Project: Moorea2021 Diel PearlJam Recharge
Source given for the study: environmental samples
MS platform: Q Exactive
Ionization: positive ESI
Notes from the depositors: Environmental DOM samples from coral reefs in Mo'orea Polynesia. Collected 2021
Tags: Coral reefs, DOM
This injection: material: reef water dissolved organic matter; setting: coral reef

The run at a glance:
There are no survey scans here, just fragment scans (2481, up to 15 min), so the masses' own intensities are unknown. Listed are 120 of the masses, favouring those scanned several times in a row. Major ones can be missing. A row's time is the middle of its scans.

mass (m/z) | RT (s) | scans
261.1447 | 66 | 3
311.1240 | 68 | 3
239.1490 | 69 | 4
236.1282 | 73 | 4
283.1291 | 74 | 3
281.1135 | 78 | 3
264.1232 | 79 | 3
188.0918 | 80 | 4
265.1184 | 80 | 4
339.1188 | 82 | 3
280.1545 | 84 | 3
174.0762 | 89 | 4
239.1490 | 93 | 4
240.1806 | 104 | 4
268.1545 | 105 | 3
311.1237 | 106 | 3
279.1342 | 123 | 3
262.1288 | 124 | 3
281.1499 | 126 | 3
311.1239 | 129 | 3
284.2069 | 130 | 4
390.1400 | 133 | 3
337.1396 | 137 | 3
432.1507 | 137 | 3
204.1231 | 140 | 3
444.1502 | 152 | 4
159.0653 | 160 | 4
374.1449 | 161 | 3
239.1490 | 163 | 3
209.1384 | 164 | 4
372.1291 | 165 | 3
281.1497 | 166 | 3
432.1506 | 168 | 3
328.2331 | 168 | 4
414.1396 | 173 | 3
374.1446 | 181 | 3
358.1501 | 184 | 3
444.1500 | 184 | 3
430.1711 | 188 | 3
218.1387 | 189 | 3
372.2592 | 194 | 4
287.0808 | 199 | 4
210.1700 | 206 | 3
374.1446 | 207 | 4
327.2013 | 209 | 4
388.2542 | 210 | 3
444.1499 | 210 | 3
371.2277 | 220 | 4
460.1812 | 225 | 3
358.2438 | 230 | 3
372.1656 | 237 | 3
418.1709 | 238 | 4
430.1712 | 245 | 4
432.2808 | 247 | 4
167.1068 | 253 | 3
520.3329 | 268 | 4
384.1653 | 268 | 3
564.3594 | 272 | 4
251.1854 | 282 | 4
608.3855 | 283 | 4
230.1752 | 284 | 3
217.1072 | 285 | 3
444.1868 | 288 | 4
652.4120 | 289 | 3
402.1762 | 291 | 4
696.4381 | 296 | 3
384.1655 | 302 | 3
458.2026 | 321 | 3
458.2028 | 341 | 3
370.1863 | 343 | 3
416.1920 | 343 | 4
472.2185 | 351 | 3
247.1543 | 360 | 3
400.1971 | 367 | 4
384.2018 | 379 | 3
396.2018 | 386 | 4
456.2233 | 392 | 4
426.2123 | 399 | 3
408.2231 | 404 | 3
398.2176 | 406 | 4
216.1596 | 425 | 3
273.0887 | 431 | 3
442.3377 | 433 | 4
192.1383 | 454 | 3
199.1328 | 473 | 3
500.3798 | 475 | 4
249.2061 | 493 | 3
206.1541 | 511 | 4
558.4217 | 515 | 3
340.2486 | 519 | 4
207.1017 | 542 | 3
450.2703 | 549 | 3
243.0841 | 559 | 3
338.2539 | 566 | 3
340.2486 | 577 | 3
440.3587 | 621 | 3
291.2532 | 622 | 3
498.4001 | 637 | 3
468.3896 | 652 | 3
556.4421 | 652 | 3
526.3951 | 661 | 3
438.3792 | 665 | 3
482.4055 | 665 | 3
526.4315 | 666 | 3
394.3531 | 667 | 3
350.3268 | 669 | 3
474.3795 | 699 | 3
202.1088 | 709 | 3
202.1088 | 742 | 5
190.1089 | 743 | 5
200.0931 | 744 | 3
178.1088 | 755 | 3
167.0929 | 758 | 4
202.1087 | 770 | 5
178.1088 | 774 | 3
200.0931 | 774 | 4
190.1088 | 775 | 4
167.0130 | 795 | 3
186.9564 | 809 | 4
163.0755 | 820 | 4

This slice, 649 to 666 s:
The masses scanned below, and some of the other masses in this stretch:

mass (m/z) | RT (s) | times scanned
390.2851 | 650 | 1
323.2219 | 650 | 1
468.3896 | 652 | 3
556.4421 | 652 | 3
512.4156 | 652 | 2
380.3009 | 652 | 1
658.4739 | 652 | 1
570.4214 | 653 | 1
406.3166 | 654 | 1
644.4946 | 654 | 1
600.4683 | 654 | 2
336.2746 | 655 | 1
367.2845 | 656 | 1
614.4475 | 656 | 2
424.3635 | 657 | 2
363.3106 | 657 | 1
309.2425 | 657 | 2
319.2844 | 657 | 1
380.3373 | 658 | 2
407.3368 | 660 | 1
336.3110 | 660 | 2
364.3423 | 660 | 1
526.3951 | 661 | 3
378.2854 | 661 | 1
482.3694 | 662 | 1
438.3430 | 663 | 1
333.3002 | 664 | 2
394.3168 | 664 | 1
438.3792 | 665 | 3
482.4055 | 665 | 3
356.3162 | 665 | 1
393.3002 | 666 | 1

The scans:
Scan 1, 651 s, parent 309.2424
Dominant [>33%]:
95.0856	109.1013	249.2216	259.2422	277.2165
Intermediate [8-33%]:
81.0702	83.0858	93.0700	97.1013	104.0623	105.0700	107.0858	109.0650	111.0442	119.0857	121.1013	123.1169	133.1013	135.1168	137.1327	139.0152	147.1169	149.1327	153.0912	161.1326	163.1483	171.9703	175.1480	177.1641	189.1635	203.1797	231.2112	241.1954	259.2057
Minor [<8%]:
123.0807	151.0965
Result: Composition C19H33O3+; not identified further.
Peaks:
- 277.2165 C18H29O2+ (loss of CH4O)
- 259.2057 C18H27O+
- 249.2216 C17H29O+ (loss of C2H4O2)
- 241.1954 C18H25+
- 231.2112 C17H27+ (loss of C2H6O3)
- 203.1797 C15H23+ (loss of C4H10O3)
- 189.1635 C14H21+ (loss of C5H12O3)
- 177.1641 C13H21+ (loss of C6H12O3)
- 175.1480 C13H19+ (loss of C6H14O3)
- 163.1483 C12H19+ (loss of C7H14O3)
- 161.1326 C12H17+ (loss of C7H16O3)
- 153.0912 C9H13O2+ (loss of C10H20O)
- 149.1327 C11H17+ (loss of C8H16O3)
- 147.1169 C11H15+ (loss of C8H18O3)
- 137.1327 C10H17+ (loss of C9H16O3)
- 135.1168 C10H15+ (loss of C9H18O3)
- 133.1013 C10H13+ (loss of C9H20O3)
- 123.1169 C9H15+ (loss of C10H18O3)
- 123.0807 C8H11O+ (loss of C11H22O2)
- 121.1013 C9H13+ (loss of C10H20O3)
- 119.0857 C9H11+ (loss of C10H22O3)
- 111.0442 C6H7O2+ (loss of C13H26O)
- 109.1013 C8H13+
- 109.0650 C7H9O+
- 107.0858 C8H11+
- 105.0700 C8H9+
- 104.0623 C8H8+•
- 97.1013 C7H13+
- 95.0856 C7H11+
- 93.0700 C7H9+
- 83.0858 C6H11+
- 81.0702 C6H9+

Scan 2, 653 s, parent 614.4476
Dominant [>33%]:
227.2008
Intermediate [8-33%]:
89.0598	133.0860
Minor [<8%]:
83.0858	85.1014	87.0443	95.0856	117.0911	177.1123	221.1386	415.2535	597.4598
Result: [M+NH4]+ of C30H60O11; probably CCCCCCCCCCCC(=O)OCCOCCOCCOCCOCCOCCOCCOCCOCCO or a near isomer.
Peaks:
- 227.2008 C14H27O2+
- 177.1123 C8H17O4+
- 133.0860 C6H13O3+
- 89.0598 C4H9O2+
- 85.1014 C6H13+

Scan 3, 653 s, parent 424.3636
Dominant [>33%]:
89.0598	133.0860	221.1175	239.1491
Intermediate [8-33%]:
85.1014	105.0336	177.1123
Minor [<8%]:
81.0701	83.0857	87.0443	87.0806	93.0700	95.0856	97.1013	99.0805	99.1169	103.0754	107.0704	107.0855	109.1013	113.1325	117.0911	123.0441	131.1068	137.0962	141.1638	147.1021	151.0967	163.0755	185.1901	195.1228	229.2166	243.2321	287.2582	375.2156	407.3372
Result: [M+NH4]+ of C22H46O6; probably Laureth-5, CCCCCCCCCCCCOCCOCCOCCOCCOCCO or a near isomer.
Peaks:
- 407.3372 C22H47O6+ (loss of NH3)
- 239.1491 C10H23O6+ (loss of C12H27N)
- 151.0967 C6H15O4+
- 105.0336 C7H5O+
- 103.0754 C5H11O2+
- 85.1014 C6H13+
Structure candidates for C22H46O6 [M+NH4]+, most likely first:
- Laureth-5, CCCCCCCCCCCCOCCOCCOCCOCCOCCO, p=47%
- CCCCCCCCCCC(C)OCCOCCOCCOCCOCCO, p=17%
- CCCCCCCCCC(CC)OCCOCCOCCOCCOCCO, p=9%
- CCCCCCCC(CCCC)OCCOCCOCCOCCOCCO, p=4%
- not listed, p=23%

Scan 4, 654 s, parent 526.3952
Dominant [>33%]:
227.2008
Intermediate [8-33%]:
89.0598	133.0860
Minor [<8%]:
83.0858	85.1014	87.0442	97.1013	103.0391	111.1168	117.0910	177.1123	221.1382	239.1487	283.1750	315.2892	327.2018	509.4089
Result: [M+NH4]+ of C26H52O9; probably CCCCCCCCCCCC(=O)OCCOCCOCCOCCOCCOCCOCCO or a near isomer.
Peaks:
- 327.2018 C14H31O8+ (loss of C12H25NO)
- 227.2008 C14H27O2+
- 177.1123 C8H17O4+
- 133.0860 C6H13O3+
- 89.0598 C4H9O2+
- 85.1014 C6H13+

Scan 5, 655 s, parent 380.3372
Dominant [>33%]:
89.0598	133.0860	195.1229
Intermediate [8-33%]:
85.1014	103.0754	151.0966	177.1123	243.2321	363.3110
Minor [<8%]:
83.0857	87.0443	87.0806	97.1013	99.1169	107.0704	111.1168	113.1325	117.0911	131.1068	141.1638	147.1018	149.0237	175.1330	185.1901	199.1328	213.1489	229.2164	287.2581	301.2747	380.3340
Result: [M+NH4]+ of C20H42O5; probably 3,6,9,12-Tetraoxatetracosan-1-ol, CCCCCCCCCCCCOCCOCCOCCOCCO or a near isomer.
Peaks:
- 380.3340 C20H46NO5+ (precursor)
- 363.3110 C20H43O5+ (loss of NH3)
- 195.1229 C8H19O5+ (loss of C12H27N)
- 151.0966 C6H15O4+
- 117.0911 C6H13O2+
- 107.0704 C4H11O3+
- 103.0754 C5H11O2+
- 87.0806 C5H11O+
- 85.1014 C6H13+

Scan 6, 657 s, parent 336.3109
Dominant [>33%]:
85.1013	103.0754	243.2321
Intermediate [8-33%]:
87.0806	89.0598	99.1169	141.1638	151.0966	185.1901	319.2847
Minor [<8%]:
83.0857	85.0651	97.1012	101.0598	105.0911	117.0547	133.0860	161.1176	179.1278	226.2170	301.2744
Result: [M+NH4]+ of C18H38O4; a weak lead is Triethylene Glycol Monododecyl Ether, CCCCCCCCCCCCOCCOCCOCCO or something close to it.
Peaks:
- 319.2847 C18H39O4+ (loss of NH3)
- 301.2744 C18H37O3+ (loss of H2O + NH3)
- 243.2321 C15H31O2+
- 151.0966 C6H15O4+ (loss of C12H27N)
- 141.1638 C10H21+
- 103.0754 C5H11O2+
- 99.1169 C7H15+
- 87.0806 C5H11O+
- 85.1013 C6H13+
- 83.0857 C6H11+

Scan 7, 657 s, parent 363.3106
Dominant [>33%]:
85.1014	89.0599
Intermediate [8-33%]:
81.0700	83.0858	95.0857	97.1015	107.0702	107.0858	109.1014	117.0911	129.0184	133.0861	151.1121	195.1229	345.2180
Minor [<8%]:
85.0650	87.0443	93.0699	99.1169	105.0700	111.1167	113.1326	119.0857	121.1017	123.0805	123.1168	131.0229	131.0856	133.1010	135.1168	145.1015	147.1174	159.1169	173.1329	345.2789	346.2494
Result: Appears at about the same time as scan 5, and together they fit one molecule, C20H42O5, as [M+NH4]+ there and [M+H]+ here. [M+H]+ of C20H42O5; a weak lead is 3,6,9,12-Tetraoxatetracosan-1-ol, CCCCCCCCCCCCOCCOCCOCCOCCO or something close to it. Class: Organooxygen compounds.
Peaks:
- 195.1229 C8H19O5+ (loss of C12H24)
- 173.1329 C13H17+
- 159.1169 C12H15+
- 151.1121 C10H15O+
- 147.1174 C11H15+
- 145.1015 C11H13+
- 135.1168 C10H15+
- 133.1010 C10H13+
- 131.0856 C10H11+
- 123.1168 C9H15+
- 123.0805 C8H11O+
- 121.1017 C9H13+
- 119.0857 C9H11+
- 117.0911 C6H13O2+
- 113.1326 C8H17+
- 111.1167 C8H15+
- 109.1014 C8H13+
- 107.0858 C8H11+
- 107.0702 C4H11O3+
- 105.0700 C8H9+
- 99.1169 C7H15+
- 97.1015 C7H13+
- 95.0857 C7H11+
- 93.0699 C7H9+
- 87.0443 C4H7O2+
- 85.1014 C6H13+
- 85.0650 C5H9O+
- 83.0858 C6H11+
- 81.0700 C6H9+
Structure candidates for C20H42O5 [M+H]+, most likely first:
- 3,6,9,12-Tetraoxatetracosan-1-ol, CCCCCCCCCCCCOCCOCCOCCOCCO, p=29%
- 2-[2-[2-[2-(3-methylundecoxy)ethoxy]ethoxy]ethoxy]ethanol, CCCCCCCCC(C)CCOCCOCCOCCOCCO, p=3%
- not listed, p=68%

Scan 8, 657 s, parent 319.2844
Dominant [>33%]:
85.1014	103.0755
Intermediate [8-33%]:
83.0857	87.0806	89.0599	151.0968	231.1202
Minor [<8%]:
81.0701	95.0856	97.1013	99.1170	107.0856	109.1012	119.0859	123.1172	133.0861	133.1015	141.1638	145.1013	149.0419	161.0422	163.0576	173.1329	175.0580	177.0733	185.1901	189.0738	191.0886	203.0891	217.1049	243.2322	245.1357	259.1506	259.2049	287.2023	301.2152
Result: Comes out with scan 6, and together they fit one molecule, C18H38O4, as [M+NH4]+ there and [M+H]+ here. [M+H]+ of C18H38O4; a weak lead is Triethylene Glycol Monododecyl Ether, CCCCCCCCCCCCOCCOCCOCCO or something close to it.
Peaks:
- 243.2322 C15H31O2+ (loss of C3H8O2)
- 185.1901 C12H25O+ (loss of C6H14O3)
- 151.0968 C6H15O4+ (loss of C12H24)
- 141.1638 C10H21+ (loss of C8H18O4)
- 103.0755 C5H11O2+
- 99.1170 C7H15+
- 97.1013 C7H13+
- 95.0856 C7H11+
- 87.0806 C5H11O+
- 85.1014 C6H13+
- 83.0857 C6H11+

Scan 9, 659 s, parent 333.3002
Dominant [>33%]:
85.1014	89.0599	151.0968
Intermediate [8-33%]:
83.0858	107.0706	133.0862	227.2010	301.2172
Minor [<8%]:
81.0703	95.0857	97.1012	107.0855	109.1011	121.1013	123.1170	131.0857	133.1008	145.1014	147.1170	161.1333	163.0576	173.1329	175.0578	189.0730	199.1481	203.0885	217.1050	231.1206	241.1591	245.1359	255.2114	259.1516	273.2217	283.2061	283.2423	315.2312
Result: [M+H]+ of C19H40O4; a weak lead is 2-[2-(2-tridecoxyethoxy)ethoxy]ethanol, CCCCCCCCCCCCCOCCOCCOCCO or something close to it.
Peaks:
- 151.0968 C6H15O4+ (loss of C13H26)
- 147.1170 C11H15+
- 133.1008 C10H13+
- 121.1013 C9H13+
- 107.0706 C4H11O3+
- 97.1012 C7H13+
- 95.0857 C7H11+
- 85.1014 C6H13+
- 83.0858 C6H11+
- 81.0703 C6H9+
Structure candidates for C19H40O4 [M+H]+, most likely first:
- 2-[2-(2-tridecoxyethoxy)ethoxy]ethanol, CCCCCCCCCCCCCOCCOCCOCCO, p=18%
- not listed, p=82%

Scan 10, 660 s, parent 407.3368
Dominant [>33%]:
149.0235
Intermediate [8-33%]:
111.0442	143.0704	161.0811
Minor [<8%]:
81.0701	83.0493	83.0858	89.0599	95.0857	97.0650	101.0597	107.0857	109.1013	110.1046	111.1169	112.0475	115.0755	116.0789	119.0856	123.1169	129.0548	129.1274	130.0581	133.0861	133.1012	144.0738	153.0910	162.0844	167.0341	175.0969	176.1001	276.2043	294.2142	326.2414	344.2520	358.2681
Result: Comes out with scan 3, and together they fit one molecule, C22H46O6, as [M+NH4]+ there and [M+H]+ here. That would make the ion C22H47O6+.

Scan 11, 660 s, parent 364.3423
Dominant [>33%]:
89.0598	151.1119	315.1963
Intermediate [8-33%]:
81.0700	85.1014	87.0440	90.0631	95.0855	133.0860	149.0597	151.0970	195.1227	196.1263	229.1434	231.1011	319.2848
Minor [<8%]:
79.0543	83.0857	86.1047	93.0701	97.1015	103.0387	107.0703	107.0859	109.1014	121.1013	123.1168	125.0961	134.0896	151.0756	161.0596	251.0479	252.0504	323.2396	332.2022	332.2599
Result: Likely formula C20H42O4 ([M+NH4]+, ion C20H46NO4+). Class: Organooxygen compounds.
Peaks:
- 319.2848 C18H39O4+ (loss of C2H7N)
- 151.1119 C10H15O+
- 151.0970 C6H15O4+
- 125.0961 C8H13O+
- 123.1168 C9H15+
- 121.1013 C9H13+
- 109.1014 C8H13+
- 107.0859 C8H11+
- 107.0703 C4H11O3+
- 103.0387 C4H7O3+
- 97.1015 C7H13+
- 95.0855 C7H11+
- 93.0701 C7H9+
- 87.0440 C4H7O2+
- 85.1014 C6H13+
- 83.0857 C6H11+
- 81.0700 C6H9+
- 79.0543 C6H7+
Structure candidates for C20H42O4 [M+NH4]+, most likely first:
- 2-[2-(2-tetradecoxyethoxy)ethoxy]ethanol, CCCCCCCCCCCCCCOCCOCCOCCO, p=27%
- not listed, p=73%

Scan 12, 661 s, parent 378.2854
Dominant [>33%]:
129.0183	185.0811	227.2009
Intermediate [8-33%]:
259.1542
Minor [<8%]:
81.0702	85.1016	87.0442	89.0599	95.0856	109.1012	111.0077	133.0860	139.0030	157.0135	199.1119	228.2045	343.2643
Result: Likely formula C19H36O6 ([M+NH4]+, ion C19H40NO6+).
Peaks:
- 227.2009 C14H27O2+ (loss of C5H13NO4)
- 185.0811 C9H13O4+
- 129.0183 C5H5O4+

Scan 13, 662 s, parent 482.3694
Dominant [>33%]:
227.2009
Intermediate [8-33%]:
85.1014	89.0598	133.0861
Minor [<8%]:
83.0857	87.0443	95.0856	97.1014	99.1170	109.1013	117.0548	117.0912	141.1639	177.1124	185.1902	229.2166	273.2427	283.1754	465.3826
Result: Likely formula C24H48O8 ([M+NH4]+, ion C24H52NO8+).
Peaks:
- 283.1754 C12H27O7+ (loss of C12H25NO)
- 227.2009 C14H27O2+
- 177.1124 C8H17O4+
- 133.0861 C6H13O3+
- 89.0598 C4H9O2+
- 85.1014 C6H13+
Structure candidates for C24H48O8 [M+NH4]+, most likely first:
- CCCCCCCCCCCC(=O)OCCOCCOCCOCCOCCOCCO, p=47%
- not listed, p=53%

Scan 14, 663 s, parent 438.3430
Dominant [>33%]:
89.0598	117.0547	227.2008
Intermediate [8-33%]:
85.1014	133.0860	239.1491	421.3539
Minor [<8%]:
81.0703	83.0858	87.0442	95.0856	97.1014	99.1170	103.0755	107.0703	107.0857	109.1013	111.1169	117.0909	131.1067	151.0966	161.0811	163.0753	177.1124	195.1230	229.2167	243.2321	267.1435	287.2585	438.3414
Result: Likely formula C22H44O7 ([M+NH4]+, ion C22H48NO7+).
Peaks:
- 438.3414 C22H48NO7+ (precursor)
- 267.1435 C11H23O7+ (loss of C11H25N)
- 239.1491 C10H23O6+ (loss of C12H25NO)
- 227.2008 C14H27O2+
- 177.1124 C8H17O4+
- 133.0860 C6H13O3+
- 117.0547 C5H9O3+
- 89.0598 C4H9O2+
- 85.1014 C6H13+

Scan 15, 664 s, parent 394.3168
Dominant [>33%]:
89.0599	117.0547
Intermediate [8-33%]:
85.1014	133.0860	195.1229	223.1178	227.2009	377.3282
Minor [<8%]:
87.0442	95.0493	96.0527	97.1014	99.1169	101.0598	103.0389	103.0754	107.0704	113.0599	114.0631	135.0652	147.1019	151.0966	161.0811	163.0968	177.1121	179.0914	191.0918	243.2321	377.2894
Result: Likely formula C20H40O6 ([M+NH4]+, ion C20H44NO6+). Class: Carboxylic acids and derivatives.
Peaks:
- 223.1178 C9H19O6+ (loss of C11H25N)
- 195.1229 C8H19O5+ (loss of C12H25NO)
- 163.0968 C7H15O4+
- 133.0860 C6H13O3+
- 117.0547 C5H9O3+
- 89.0599 C4H9O2+
- 87.0442 C4H7O2+
- 85.1014 C6H13+
Structure candidates for C20H40O6 [M+NH4]+, most likely first:
- CCCCCCCCCCCOCCOCCOCCOCC(=O)OC (in silico), p=12%
- not listed, p=88%

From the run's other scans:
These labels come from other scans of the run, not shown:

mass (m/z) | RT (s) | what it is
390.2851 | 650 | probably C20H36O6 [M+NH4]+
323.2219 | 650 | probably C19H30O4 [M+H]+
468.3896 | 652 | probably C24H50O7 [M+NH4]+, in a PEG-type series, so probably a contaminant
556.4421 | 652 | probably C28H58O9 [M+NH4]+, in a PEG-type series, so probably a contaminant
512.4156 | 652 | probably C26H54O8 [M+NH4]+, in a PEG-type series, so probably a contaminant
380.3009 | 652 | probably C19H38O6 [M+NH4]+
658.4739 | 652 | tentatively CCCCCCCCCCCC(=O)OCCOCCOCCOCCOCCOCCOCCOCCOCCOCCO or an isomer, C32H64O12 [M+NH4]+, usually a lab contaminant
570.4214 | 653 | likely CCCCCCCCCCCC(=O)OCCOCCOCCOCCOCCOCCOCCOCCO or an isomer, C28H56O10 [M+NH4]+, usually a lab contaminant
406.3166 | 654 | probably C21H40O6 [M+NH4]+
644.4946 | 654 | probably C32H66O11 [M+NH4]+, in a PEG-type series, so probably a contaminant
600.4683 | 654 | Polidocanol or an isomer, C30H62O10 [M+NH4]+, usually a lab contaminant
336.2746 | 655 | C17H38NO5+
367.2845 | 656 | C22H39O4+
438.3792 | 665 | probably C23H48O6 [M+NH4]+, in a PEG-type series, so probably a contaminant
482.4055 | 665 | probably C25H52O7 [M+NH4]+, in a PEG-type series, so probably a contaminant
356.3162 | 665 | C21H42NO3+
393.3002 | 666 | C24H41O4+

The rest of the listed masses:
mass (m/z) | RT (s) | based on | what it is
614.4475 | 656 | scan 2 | likely CCCCCCCCCCCC(=O)OCCOCCOCCOCCOCCOCCOCCOCCOCCO or an isomer, C30H60O11 [M+NH4]+, usually a lab contaminant
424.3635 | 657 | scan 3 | likely Laureth-5 or an isomer, C22H46O6 [M+NH4]+, usually a lab contaminant
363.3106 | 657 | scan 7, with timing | probably [M+H]+ of the molecule that gives 380.3373 (likely 3,6,9,12-Tetraoxatetracosan-1-ol or an isomer), usually a lab contaminant
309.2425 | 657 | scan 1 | C19H33O3+
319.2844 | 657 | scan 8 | tentatively Triethylene Glycol Monododecyl Ether or an isomer, C18H38O4 [M+H]+, usually a lab contaminant
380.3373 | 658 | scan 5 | likely 3,6,9,12-Tetraoxatetracosan-1-ol or an isomer, C20H42O5 [M+NH4]+, usually a lab contaminant
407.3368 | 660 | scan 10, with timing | probably [M+H]+ of the molecule that gives 424.3635 (likely Laureth-5 or an isomer), usually a lab contaminant
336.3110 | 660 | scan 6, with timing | probably [M+NH4]+ of the molecule that gives 319.2844 (tentatively Triethylene Glycol Monododecyl Ether or an isomer), usually a lab contaminant
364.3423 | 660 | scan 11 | probably C20H42O4 [M+NH4]+, in a PEG-type series, so probably a contaminant
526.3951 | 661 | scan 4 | likely CCCCCCCCCCCC(=O)OCCOCCOCCOCCOCCOCCOCCO or an isomer, C26H52O9 [M+NH4]+, usually a lab contaminant
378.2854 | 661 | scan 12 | probably C19H36O6 [M+NH4]+
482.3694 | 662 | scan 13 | probably C24H48O8 [M+NH4]+, in a PEG-type series, so probably a contaminant
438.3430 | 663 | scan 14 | probably C22H44O7 [M+NH4]+, in a PEG-type series, so probably a contaminant
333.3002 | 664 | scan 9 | tentatively 2-[2-(2-tridecoxyethoxy)ethoxy]ethanol or an isomer, C19H40O4 [M+H]+, usually a lab contaminant
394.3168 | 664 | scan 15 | probably C20H40O6 [M+NH4]+, in a PEG-type series, so probably a contaminant

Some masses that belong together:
- At 657 s, 2 masses probably come from one molecule, likely Laureth-5 or an isomer (C22H46O6), usually a lab contaminant: 424.3635 [M+NH4]+ and 407.3368 [M+H]+.
- At 657 s, 2 masses probably come from one molecule, tentatively Triethylene Glycol Monododecyl Ether or an isomer (C18H38O4), usually a lab contaminant: 319.2844 [M+H]+ and 336.3110 [M+NH4]+.
- At 658 s, 2 masses probably come from one molecule, likely 3,6,9,12-Tetraoxatetracosan-1-ol or an isomer (C20H42O5), usually a lab contaminant: 380.3373 [M+NH4]+ and 363.3106 [M+H]+.